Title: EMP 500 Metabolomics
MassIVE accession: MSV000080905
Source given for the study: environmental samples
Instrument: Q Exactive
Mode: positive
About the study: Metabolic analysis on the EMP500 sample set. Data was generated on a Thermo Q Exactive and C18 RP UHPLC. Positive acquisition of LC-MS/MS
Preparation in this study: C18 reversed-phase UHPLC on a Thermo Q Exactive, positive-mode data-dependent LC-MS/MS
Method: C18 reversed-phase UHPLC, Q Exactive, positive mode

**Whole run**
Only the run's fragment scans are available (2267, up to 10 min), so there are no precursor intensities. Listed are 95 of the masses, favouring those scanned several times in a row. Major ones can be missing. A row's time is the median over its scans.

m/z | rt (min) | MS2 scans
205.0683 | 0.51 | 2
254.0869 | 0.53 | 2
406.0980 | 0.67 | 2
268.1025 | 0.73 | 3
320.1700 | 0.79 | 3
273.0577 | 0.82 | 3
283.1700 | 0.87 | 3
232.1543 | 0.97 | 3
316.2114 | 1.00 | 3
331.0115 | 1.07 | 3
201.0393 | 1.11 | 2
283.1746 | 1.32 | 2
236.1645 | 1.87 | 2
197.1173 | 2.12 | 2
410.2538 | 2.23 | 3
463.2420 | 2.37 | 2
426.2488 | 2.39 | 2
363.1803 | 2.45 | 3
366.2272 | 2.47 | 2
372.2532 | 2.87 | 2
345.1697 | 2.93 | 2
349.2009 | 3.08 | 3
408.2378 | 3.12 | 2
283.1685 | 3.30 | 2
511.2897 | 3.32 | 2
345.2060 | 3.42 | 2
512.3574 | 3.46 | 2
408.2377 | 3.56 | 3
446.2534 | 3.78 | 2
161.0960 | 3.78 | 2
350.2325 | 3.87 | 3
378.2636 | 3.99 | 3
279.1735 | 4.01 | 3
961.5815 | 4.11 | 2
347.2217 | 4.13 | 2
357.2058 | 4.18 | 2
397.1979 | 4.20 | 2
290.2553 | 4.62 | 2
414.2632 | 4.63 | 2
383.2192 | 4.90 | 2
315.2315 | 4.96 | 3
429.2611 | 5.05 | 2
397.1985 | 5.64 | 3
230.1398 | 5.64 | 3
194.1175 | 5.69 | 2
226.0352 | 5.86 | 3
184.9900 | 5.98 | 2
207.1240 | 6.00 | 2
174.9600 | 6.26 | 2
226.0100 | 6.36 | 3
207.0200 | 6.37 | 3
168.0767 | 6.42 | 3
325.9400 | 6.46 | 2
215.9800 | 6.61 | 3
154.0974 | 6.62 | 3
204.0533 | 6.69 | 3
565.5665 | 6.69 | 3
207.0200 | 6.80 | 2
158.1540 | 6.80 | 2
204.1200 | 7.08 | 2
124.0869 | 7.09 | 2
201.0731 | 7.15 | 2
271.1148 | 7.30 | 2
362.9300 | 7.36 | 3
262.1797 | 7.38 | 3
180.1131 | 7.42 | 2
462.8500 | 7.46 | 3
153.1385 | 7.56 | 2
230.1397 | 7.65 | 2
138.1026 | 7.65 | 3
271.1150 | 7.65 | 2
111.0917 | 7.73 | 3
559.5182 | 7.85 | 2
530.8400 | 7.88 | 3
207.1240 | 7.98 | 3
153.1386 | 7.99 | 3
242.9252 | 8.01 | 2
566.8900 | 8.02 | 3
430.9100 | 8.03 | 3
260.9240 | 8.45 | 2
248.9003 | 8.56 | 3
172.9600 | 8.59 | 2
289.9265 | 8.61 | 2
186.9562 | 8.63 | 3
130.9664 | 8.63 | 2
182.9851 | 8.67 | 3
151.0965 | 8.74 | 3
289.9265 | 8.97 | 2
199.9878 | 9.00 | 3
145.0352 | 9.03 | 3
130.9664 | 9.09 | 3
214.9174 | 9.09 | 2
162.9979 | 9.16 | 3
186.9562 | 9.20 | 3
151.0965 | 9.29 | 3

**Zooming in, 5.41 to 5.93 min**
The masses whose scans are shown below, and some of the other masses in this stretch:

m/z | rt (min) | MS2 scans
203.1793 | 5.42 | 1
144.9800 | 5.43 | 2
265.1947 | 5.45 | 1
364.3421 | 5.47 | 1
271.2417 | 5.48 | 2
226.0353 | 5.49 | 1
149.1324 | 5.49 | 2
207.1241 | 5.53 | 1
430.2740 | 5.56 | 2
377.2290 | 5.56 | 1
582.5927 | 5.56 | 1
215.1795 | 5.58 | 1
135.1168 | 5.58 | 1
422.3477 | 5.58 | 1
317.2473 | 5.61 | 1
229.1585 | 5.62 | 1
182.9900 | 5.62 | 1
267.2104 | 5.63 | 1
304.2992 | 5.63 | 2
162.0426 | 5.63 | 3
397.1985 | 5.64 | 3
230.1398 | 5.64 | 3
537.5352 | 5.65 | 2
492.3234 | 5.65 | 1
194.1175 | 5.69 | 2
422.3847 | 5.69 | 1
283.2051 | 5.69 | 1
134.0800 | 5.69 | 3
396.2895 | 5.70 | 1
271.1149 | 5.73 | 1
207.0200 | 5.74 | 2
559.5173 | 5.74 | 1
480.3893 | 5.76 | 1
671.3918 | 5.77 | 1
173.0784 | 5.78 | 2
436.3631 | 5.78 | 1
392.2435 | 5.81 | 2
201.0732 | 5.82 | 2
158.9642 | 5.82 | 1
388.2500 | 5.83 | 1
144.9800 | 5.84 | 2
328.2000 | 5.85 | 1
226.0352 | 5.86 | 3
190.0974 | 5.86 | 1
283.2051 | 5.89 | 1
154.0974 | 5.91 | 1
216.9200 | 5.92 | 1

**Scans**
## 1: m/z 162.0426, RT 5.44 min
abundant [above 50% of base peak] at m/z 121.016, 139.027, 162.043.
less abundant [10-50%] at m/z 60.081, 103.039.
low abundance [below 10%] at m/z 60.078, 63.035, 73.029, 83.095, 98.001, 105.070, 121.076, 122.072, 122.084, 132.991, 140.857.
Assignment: Probably not a sample metabolite as such: calcium adduct ion, CaC2H10N4O2+. (p = 0.67)

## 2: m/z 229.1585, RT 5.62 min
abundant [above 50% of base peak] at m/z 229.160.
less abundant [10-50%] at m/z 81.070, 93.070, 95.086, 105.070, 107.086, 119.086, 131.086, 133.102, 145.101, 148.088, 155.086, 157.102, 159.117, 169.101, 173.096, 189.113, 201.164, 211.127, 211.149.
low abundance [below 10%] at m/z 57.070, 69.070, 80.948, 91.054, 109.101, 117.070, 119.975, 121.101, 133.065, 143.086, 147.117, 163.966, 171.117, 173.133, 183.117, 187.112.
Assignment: Ion formula C16H21O+; adduct and structure open. (p = 0.99).
Annotated peaks:
57.070: C4H9+ (C12H12O lost)
69.070: C5H9+ (C11H12O lost)
81.070: C6H9+ (C10H12O lost)
91.054: C7H7+ (C9H14O lost)
93.070: C7H9+ (C9H12O lost)
95.086: C7H11+ (C9H10O lost)
105.070: C8H9+ (C8H12O lost)
107.086: C8H11+ (C8H10O lost)
109.101: C8H13+ (C8H8O lost)
117.070: C9H9+ (C7H12O lost)
119.086: C9H11+ (C7H10O lost)
121.101: C9H13+ (C7H8O lost)
131.086: C10H11+ (C6H10O lost)
133.065: C9H9O+ (C7H12 lost)
133.102: C10H13+ (C6H8O lost)
143.086: C11H11+ (C5H10O lost)
145.101: C11H13+ (C5H8O lost)
147.117: C11H15+ (C5H6O lost)
148.088: C10H12O+•
155.086: C12H11+ (C4H10O lost)
157.102: C12H13+ (C4H8O lost)
159.117: C12H15+ (C4H6O lost)
169.101: C13H13+ (C3H8O lost)
171.117: C13H15+ (C3H6O lost)
173.096: C12H13O+ (C4H8 lost)
173.133: C13H17+ (C3H4O lost)
183.117: C14H15+ (C2H6O lost)
187.112: C13H15O+ (C3H6 lost)
201.164: C15H21+ (CO lost)
211.149: C16H19+ (H2O lost)
229.160: C16H21O+ (precursor)

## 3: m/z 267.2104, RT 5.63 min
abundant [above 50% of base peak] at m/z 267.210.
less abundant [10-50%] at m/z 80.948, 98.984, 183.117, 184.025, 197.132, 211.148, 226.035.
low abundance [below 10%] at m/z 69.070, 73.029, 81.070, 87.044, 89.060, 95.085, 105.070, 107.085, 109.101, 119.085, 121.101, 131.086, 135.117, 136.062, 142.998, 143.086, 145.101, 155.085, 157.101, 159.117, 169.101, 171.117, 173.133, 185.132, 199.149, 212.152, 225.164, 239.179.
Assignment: Best ion formula, uncertain: C20H27+. (p = 0.69).
Annotated peaks:
69.070: C5H9+ (C15H18 lost)
81.070: C6H9+ (C14H18 lost)
95.085: C7H11+ (C13H16 lost)
105.070: C8H9+ (C12H18 lost)
107.085: C8H11+ (C12H16 lost)
109.101: C8H13+ (C12H14 lost)
119.085: C9H11+ (C11H16 lost)
121.101: C9H13+ (C11H14 lost)
131.086: C10H11+ (C10H16 lost)
135.117: C10H15+ (C10H12 lost)
143.086: C11H11+ (C9H16 lost)
145.101: C11H13+ (C9H14 lost)
155.085: C12H11+ (C8H16 lost)
157.101: C12H13+ (C8H14 lost)
159.117: C12H15+ (C8H12 lost)
169.101: C13H13+ (C7H14 lost)
171.117: C13H15+ (C7H12 lost)
173.133: C13H17+ (C7H10 lost)
183.117: C14H15+ (C6H12 lost)
185.132: C14H17+ (C6H10 lost)
197.132: C15H17+ (C5H10 lost)
199.149: C15H19+ (C5H8 lost)
211.148: C16H19+ (C4H8 lost)
225.164: C17H21+ (C3H6 lost)
239.179: C18H23+ (C2H4 lost)
267.210: C20H27+ (precursor)

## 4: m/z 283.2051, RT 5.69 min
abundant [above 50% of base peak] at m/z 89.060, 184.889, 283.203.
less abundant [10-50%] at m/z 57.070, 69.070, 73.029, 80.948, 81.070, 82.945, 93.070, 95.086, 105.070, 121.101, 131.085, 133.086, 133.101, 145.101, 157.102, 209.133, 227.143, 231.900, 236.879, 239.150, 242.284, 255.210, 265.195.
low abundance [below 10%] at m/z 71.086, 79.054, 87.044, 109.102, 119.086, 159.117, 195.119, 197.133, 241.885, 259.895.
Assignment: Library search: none. Formula: undetermined. Neutral losses: H2O to 265.195, CO to 255.210, C4H8 to 227.143. By mass alone: 159.117 C12H15+, 157.102 C12H13+, 145.101 C11H13+, 133.101 C10H13+, 131.085 C10H11+, 121.101 C9H13+, 119.086 C9H11+, 109.102 C8H13+, 105.070 C8H9+, 95.086 C7H11+, 93.070 C7H9+, 81.070 C6H9+, 79.054 C6H7+, 73.029 C3H5O2+, 71.086 C5H11+, 69.070 C5H9+, 57.070 C4H9+.

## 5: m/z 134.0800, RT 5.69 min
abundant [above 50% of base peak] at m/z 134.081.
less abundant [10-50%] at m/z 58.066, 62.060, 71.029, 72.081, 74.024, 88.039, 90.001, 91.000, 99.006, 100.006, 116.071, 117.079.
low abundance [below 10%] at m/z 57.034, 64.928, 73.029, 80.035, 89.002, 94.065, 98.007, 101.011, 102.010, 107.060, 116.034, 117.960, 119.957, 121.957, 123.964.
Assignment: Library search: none. Formula: undetermined. Neutral losses: H2O to 116.071, C2H6O to 88.039. By mass alone: 116.071 C5H10NO2+, 88.039 C3H6NO2+, 74.024 C2H4NO2+, 73.029 C3H5O2+, 72.081 C4H10N+, 62.060 C2H8NO+, 58.066 C3H8N+.

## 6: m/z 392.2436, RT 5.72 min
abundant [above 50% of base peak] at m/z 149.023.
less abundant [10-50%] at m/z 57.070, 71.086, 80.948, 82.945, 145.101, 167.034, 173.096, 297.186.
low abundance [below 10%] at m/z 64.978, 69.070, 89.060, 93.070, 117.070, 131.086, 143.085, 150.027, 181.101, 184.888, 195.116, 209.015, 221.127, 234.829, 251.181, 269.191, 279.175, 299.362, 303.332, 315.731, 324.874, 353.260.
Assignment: C22H34NO5+; most likely C22H30O5 as [M+NH4]+. No structure assigned. (p = 0.81).
Annotated peaks:
57.070: C4H9+
69.070: C5H9+
71.086: C5H11+
93.070: C7H9+
117.070: C9H9+
131.086: C10H11+
143.085: C11H11+
145.101: C11H13+
149.023: C8H5O3+
167.034: C8H7O4+
173.096: C12H13O+
181.101: C14H13+
195.116: C15H15+
269.191: C19H25O+ (C3H9NO4 lost)
279.175: C20H23O+
297.186: C20H25O2+

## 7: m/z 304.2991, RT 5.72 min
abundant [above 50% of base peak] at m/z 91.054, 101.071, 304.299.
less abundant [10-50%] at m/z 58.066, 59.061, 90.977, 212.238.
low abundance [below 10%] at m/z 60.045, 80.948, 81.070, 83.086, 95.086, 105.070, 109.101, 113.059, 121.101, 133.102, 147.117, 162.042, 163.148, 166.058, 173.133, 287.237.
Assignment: Ion formula C21H38N+; adduct and structure open.

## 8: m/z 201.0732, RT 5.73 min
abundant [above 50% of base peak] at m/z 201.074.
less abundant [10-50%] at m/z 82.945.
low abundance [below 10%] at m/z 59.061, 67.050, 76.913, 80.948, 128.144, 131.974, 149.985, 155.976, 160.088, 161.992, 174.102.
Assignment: Reads as inorganic or metal-containing ion. This scan alone may not settle the call. (p = 0.78)

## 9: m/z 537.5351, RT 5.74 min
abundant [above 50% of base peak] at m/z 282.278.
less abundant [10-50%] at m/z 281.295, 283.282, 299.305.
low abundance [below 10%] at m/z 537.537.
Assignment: [M+H]+ of C34H68N2O2; a weak lead is N-[2-(hexadecanoylamino)ethyl]hexadecanamide, CCCCCCCCCCCCCCCC(=O)NCCNC(=O)CCCCCCCCCCCCCCC or something close to it. (p = 0.68). Class: Fatty Acyls.
Annotated peaks:
281.295: C18H37N2+
282.278: C18H36NO+
299.305: C18H39N2O+
537.537: C34H69N2O2+ (precursor)

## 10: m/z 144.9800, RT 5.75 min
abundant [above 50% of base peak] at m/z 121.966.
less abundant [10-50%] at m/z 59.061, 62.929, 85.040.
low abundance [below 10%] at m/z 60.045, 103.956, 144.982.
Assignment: Reads as inorganic or metal-containing ion. This scan alone may not settle the call. (p = 0.73)

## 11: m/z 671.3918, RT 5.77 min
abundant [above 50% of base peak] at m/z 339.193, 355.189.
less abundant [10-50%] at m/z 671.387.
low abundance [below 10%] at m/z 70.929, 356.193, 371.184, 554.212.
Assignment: C40H56NaO7+; most likely C40H56O7 as [M+Na]+. No structure assigned. (p = 0.73).
Annotated peaks:
339.193: C20H28NaO3+
671.387: C40H56NaO7+ (precursor)

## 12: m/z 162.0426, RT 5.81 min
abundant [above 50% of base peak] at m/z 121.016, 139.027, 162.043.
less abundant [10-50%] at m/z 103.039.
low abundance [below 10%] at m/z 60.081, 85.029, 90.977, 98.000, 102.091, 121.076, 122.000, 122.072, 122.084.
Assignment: Probably not a sample metabolite as such: calcium adduct ion, CaC2H10N4O2+. (p = 0.67)

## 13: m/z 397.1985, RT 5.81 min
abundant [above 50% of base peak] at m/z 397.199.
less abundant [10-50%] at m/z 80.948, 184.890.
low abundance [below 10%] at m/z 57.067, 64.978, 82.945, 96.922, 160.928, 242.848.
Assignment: Best ion formula, uncertain: C22H30NaO5+. Another ion of the same compound would help confirm this.

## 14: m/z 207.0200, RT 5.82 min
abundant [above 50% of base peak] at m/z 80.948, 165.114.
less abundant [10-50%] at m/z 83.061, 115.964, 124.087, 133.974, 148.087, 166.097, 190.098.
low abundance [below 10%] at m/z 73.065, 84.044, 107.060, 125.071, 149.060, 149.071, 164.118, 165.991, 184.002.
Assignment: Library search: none. Formula: undetermined.

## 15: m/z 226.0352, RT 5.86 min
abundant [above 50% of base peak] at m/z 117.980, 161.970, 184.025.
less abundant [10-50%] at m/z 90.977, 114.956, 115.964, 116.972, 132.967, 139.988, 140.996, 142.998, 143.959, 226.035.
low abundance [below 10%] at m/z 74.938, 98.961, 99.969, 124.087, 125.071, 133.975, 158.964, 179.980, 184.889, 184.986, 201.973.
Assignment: Reads as inorganic or metal-containing ion. This scan alone may not settle the call. (p = 0.78)

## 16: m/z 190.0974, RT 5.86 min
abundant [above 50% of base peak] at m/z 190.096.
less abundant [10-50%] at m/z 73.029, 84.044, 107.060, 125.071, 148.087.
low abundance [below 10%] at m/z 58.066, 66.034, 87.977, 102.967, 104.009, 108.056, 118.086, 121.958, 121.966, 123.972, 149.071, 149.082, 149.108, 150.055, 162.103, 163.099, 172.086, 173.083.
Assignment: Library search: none. Formula: undetermined. Neutral losses: H2O to 172.086, C2H2O to 148.087. By mass alone: 148.087 C8H10N3+, 107.060 C6H7N2+, 84.044 C4H6NO+, 66.034 C4H4N+.

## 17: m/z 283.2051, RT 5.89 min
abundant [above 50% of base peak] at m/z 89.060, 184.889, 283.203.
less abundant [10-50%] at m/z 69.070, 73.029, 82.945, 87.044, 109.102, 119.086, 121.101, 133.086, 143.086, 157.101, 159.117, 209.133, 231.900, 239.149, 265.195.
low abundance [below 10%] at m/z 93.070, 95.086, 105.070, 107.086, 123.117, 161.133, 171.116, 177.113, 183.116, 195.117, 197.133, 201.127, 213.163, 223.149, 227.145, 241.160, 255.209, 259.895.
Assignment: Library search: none. Formula: undetermined. Neutral losses: H2O to 265.195. By mass alone: 171.116 C13H15+, 161.133 C12H17+, 159.117 C12H15+, 157.101 C12H13+, 143.086 C11H11+, 123.117 C9H15+, 121.101 C9H13+, 119.086 C9H11+, 109.102 C8H13+, 107.086 C8H11+, 105.070 C8H9+, 95.086 C7H11+, 93.070 C7H9+, 73.029 C3H5O2+, 69.070 C5H9+.

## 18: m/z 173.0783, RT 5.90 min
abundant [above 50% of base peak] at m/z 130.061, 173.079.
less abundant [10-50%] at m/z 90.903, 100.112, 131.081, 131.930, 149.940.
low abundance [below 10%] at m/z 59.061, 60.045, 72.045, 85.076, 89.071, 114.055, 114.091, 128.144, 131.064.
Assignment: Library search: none. Formula: undetermined. By mass alone: 131.081 C5H11N2O2+, 114.055 C5H8NO2+.

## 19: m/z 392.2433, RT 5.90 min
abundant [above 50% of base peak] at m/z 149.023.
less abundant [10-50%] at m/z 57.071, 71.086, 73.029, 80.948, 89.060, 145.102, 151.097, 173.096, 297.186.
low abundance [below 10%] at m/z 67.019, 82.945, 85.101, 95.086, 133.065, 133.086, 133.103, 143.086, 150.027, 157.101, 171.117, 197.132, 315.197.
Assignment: C22H34NO5+; most likely C22H30O5 as [M+NH4]+. No structure assigned. (p = 0.81).
Annotated peaks:
57.071: C4H9+
71.086: C5H11+
73.029: C3H5O2+
85.101: C6H13+
95.086: C7H11+
133.065: C9H9O+
143.086: C11H11+
145.102: C11H13+
149.023: C8H5O3+
151.097: C6H15O4+
157.101: C12H13+
171.117: C13H15+
173.096: C12H13O+
197.132: C15H17+ (C7H17NO5 lost)
297.186: C20H25O2+
315.197: C20H27O3+ (C2H7NO2 lost)

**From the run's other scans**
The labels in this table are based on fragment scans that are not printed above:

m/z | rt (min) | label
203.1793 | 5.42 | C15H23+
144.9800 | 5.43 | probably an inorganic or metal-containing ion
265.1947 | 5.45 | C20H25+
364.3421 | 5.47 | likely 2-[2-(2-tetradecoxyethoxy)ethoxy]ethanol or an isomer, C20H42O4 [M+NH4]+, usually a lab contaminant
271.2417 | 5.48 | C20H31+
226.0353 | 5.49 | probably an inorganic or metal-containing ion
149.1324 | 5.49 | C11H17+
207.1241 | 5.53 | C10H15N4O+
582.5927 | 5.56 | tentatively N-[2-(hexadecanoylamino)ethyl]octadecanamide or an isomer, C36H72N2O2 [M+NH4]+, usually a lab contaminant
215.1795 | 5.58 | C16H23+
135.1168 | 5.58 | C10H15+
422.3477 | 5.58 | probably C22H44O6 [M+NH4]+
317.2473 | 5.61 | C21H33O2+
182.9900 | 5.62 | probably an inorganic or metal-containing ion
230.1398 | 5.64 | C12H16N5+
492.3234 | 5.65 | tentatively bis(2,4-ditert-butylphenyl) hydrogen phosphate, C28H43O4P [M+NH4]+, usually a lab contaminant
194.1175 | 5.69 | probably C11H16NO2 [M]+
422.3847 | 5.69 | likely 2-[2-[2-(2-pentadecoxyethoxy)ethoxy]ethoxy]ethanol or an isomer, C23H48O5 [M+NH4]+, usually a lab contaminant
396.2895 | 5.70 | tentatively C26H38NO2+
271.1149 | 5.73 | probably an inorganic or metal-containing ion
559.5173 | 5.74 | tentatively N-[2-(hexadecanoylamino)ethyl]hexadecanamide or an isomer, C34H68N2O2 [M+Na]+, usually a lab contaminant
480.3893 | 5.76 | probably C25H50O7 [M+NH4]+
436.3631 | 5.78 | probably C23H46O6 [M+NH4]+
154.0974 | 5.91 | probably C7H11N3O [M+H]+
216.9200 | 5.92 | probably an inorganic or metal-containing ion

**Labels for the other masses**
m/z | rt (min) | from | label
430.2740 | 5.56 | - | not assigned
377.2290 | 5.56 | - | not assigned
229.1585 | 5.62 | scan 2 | C16H21O+
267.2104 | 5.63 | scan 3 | tentatively C20H27+
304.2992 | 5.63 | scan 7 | probably C21H38N+
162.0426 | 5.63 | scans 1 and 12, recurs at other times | probably a calcium adduct ion (perhaps background, or a peak's tail)
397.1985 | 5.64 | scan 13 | tentatively C22H30NaO5+
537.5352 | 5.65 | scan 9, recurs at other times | tentatively N-[2-(hexadecanoylamino)ethyl]hexadecanamide or an isomer, C34H68N2O2 [M+H]+, usually a lab contaminant (perhaps background, or a peak's tail)
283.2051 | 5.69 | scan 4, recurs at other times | not assigned (perhaps background, or a peak's tail)
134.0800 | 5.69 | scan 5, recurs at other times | not assigned (perhaps background, or a peak's tail)
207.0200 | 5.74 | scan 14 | not assigned
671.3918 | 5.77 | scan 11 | probably C40H56O7 [M+Na]+
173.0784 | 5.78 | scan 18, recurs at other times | not assigned (perhaps background, or a peak's tail)
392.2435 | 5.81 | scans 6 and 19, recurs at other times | probably C22H30O5 [M+NH4]+ (perhaps background, or a peak's tail)
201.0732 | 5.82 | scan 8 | probably an inorganic or metal-containing ion
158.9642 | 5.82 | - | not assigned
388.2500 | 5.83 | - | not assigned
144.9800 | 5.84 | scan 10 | probably an inorganic or metal-containing ion
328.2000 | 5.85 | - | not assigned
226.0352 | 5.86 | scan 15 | probably an inorganic or metal-containing ion
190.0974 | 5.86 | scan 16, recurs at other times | not assigned (perhaps background, or a peak's tail)
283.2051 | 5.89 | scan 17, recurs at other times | not assigned (perhaps background, or a peak's tail)